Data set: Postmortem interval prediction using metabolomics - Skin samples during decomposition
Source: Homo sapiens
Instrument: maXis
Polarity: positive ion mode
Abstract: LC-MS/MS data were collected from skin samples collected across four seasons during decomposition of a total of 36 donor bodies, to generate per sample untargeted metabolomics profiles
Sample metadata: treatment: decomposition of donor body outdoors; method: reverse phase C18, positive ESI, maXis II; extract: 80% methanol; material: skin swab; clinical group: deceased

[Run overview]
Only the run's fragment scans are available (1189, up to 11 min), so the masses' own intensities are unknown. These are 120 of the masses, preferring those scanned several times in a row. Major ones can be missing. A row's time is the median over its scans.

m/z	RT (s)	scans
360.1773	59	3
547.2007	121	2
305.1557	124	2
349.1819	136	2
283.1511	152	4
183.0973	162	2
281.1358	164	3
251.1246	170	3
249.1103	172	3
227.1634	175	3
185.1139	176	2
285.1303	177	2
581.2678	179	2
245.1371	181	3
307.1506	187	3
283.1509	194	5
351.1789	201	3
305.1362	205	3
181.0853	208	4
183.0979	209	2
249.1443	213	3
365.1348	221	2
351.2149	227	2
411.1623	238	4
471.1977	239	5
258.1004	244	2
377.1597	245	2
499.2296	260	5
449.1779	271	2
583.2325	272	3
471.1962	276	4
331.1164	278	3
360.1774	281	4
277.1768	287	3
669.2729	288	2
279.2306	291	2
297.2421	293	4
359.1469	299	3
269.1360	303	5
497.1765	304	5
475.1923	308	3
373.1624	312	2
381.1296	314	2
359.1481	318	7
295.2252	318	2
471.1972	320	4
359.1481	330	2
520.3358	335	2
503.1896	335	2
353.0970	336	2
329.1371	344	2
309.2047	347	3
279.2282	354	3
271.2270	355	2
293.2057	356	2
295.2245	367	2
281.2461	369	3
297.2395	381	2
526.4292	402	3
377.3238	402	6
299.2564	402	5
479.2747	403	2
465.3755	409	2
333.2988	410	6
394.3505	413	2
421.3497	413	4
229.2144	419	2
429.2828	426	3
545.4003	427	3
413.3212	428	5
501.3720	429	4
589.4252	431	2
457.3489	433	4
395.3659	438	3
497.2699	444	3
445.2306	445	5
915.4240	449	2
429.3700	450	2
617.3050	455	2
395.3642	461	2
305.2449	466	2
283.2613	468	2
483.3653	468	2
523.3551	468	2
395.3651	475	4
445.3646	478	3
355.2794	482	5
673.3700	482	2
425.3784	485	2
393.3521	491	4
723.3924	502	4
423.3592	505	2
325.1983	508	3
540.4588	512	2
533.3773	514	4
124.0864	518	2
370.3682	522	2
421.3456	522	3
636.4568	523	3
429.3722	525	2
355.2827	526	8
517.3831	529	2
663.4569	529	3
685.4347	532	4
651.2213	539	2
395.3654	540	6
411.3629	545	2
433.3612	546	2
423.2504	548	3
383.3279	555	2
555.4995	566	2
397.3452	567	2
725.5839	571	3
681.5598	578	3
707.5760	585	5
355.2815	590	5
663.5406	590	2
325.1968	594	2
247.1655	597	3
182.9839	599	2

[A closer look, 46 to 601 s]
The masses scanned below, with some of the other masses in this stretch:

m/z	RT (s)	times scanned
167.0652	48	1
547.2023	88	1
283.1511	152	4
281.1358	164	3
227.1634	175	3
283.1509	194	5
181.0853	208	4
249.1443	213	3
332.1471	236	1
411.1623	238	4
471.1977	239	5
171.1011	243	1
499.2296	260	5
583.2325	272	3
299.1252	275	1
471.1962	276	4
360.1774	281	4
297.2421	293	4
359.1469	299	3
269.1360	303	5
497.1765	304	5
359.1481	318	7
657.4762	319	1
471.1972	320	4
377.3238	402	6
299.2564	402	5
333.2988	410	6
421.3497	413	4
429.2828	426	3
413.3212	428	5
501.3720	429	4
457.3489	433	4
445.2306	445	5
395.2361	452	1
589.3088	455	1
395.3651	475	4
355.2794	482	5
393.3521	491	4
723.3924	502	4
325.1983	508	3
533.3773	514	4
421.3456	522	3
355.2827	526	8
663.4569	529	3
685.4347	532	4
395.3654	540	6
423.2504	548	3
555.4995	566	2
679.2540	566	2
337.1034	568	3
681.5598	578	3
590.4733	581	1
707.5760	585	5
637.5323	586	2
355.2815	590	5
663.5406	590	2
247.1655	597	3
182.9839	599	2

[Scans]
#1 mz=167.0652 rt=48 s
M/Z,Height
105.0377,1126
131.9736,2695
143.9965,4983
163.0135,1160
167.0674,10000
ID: Ion formula probably C5H7N6O+. A better scan would help confirm this.

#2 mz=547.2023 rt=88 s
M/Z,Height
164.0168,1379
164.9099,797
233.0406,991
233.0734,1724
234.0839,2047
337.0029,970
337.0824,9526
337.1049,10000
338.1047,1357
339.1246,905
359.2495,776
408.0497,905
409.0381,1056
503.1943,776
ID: Candidate ion formulas, none certain: C25H31N4O10+ 0.27.

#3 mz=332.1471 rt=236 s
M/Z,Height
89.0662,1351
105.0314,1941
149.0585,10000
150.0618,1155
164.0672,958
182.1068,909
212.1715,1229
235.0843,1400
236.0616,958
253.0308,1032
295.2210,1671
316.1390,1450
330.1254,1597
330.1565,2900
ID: The ion is C18H22NO5+. A better scan would help confirm this.

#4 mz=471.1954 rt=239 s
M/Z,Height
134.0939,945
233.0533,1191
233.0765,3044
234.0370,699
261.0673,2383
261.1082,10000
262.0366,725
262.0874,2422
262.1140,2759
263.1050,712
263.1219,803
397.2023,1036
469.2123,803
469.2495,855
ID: Likely formula C24H32O8 ([M+Na]+, ion C24H32NaO8+). A better scan would help confirm this. Estimated probability 0.77.
Annotated peaks:
233.0765 C11H14NaO4+
261.1082 C13H18NaO4+
263.1050 C16H16NaO2+

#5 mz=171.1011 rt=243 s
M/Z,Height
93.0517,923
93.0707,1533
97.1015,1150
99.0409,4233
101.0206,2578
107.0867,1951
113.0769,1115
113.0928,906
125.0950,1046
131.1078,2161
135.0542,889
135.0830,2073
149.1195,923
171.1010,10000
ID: The ion is C9H15O3+. A better scan would help confirm this.

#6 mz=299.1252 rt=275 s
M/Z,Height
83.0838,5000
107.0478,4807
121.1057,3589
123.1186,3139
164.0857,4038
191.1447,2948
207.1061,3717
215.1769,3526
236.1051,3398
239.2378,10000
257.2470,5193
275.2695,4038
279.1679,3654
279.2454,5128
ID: Fragments with one fitting formula: 123.1186 C9H15+, 83.0838 C6H11+.

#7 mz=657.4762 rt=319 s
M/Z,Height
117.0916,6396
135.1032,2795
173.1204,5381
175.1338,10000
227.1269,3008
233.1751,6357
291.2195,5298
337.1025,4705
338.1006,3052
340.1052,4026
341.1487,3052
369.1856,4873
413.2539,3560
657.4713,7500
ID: Ion formula probably C33H69O12+. The call may need more than this one scan.

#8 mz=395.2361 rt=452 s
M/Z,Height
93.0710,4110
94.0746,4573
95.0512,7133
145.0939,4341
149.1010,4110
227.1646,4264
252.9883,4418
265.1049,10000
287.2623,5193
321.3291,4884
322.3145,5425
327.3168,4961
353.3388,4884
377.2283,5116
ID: Precursor loses H2O to 377.2283. Fragments with one fitting formula: 93.0710 C7H9+.

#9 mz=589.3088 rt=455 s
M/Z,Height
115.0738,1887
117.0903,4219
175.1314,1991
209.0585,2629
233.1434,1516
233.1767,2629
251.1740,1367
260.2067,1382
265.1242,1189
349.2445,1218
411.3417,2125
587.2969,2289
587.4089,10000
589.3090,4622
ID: No confident match or formula.

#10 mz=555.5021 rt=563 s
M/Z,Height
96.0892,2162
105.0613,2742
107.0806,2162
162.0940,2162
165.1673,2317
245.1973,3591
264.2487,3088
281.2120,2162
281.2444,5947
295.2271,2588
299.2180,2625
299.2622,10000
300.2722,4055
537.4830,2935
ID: Ion formula probably C34H67O5+. A better scan would help confirm this. Some main peaks are unassigned, so the spectrum may be mixed.

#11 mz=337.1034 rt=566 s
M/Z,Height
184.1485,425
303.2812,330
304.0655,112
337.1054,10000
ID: The ion is C18H18NaO5+. Another ion of the same compound would help confirm this.

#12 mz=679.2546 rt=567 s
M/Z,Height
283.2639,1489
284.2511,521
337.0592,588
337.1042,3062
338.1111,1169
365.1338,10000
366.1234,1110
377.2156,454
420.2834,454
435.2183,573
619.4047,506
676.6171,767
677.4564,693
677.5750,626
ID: Candidate ion formulas, none certain: C31H44NaO15+ 0.10.

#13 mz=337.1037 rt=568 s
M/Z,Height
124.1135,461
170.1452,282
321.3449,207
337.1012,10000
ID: The ion is C18H18NaO5+. Another ion of the same compound would help confirm this.

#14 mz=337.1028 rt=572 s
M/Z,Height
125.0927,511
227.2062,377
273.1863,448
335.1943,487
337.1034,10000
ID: The ion is C18H18NaO5+. Another ion of the same compound would help confirm this.

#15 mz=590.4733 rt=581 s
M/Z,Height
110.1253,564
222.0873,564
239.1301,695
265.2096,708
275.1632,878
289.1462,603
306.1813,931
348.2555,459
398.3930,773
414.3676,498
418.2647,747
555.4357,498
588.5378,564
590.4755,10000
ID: [M+Na]+ of C34H65NO5; a weak lead is CC(C)CCCCCCCCCCCC(=O)OC(CCCCCCCCCCCC(C)C)CC(=O)NCC(=O)O or something close to it. Another ion of the same compound would help confirm this. Estimated probability 0.52.
Annotated peaks:
414.3676 C26H49NNaO+ loss of C8H16O4
590.4755 C34H65NNaO5+ (precursor)

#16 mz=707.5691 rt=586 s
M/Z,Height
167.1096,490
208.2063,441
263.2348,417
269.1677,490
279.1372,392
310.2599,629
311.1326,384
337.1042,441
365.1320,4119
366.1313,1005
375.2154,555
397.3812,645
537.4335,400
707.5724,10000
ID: Candidate ion formulas, none certain: C38H80N2O7P+ 0.12.

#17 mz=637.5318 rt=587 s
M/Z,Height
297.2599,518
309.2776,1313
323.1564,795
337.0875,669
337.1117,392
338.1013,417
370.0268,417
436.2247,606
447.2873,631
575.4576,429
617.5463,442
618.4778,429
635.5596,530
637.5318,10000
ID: Ion formula probably C39H71O6+. The selected precursor is its M+2 isotope peak.

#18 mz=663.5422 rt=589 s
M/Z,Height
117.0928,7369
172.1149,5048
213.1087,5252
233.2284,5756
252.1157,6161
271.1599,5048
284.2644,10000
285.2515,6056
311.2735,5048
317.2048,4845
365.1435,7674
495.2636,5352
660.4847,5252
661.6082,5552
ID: Fragments with one fitting formula: 117.0928 C6H13O2+.

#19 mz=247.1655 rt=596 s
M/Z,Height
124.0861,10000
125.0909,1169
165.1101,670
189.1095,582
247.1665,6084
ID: The ion is C12H19N6+. A better scan would help confirm this. Estimated probability 0.97.
Annotated peaks:
124.0861 C6H10N3+ loss of C6H9N3
247.1665 C12H19N6+ (precursor)

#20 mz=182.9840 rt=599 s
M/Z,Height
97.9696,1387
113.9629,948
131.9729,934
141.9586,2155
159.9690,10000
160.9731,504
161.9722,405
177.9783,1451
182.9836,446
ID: Reads as inorganic or metal-containing ion. Estimated probability 0.80.

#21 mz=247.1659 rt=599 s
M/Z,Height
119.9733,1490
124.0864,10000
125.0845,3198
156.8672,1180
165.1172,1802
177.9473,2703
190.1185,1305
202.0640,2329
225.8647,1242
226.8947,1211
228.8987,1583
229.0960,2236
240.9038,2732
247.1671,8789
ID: The ion is C12H19N6+. A better scan would help confirm this.

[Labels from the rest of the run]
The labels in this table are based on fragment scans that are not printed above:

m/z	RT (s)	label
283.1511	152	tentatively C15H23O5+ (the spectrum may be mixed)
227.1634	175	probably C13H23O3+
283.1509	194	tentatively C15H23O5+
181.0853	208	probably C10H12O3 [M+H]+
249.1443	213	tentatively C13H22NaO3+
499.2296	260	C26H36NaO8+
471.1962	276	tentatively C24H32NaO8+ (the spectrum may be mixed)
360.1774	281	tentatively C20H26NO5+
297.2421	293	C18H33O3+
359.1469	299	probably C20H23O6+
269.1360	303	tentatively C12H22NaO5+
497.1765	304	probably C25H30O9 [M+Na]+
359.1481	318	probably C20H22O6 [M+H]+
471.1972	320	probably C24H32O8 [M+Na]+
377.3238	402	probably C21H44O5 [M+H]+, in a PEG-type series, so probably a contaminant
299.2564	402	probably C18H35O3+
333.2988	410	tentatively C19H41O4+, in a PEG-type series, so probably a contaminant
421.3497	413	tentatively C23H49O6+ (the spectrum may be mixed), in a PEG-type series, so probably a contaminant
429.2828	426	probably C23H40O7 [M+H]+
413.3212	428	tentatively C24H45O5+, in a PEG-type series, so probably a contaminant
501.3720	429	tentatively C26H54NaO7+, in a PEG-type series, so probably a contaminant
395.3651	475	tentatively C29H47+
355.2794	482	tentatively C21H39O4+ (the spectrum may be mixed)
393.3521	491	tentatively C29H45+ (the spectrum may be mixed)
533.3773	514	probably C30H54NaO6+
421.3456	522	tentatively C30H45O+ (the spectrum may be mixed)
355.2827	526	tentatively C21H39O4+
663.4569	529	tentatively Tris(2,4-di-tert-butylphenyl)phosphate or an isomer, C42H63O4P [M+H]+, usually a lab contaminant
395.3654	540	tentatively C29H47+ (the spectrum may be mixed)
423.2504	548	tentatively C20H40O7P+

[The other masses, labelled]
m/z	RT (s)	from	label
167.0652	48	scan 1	tentatively C5H7N6O+
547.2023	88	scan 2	unknown
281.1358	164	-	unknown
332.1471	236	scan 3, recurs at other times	probably C18H22NO5+ (perhaps background, or a peak's tail)
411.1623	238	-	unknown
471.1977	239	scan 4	probably C24H32O8 [M+Na]+
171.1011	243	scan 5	probably C9H15O3+
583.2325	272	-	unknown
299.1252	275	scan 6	unknown
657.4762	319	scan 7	tentatively C33H69O12+
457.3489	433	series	likely a PEG-type polymer or detergent, one of a series with steps of C2H4O
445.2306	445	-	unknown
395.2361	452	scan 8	unknown
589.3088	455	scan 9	unknown
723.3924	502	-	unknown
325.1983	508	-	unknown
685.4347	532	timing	probably [M+Na]+ of the molecule that gives 663.4569 (tentatively Tris(2,4-di-tert-butylphenyl)phosphate or an isomer), usually a lab contaminant
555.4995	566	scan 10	tentatively C34H67O5+ (the spectrum may be mixed)
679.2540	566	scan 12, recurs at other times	unknown (perhaps background, or a peak's tail)
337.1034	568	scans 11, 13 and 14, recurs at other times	probably C18H18NaO5+ (perhaps background, or a peak's tail)
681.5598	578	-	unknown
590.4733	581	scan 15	tentatively CC(C)CCCCCCCCCCCC(=O)OC(CCCCCCCCCCCC(C)C)CC(=O)NCC(=O)O or an isomer, C34H65NO5 [M+Na]+
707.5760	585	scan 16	unknown
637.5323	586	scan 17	perhaps an isotope peak of C39H71O6+
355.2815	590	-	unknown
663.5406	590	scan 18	unknown
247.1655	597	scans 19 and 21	probably C12H19N6+
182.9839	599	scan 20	probably an inorganic or metal-containing ion

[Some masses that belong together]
- At 529 s, 2 masses probably come from one molecule, tentatively Tris(2,4-di-tert-butylphenyl)phosphate or an isomer (C42H63O4P), usually a lab contaminant: 663.4569 [M+H]+ and 685.4347 [M+Na]+.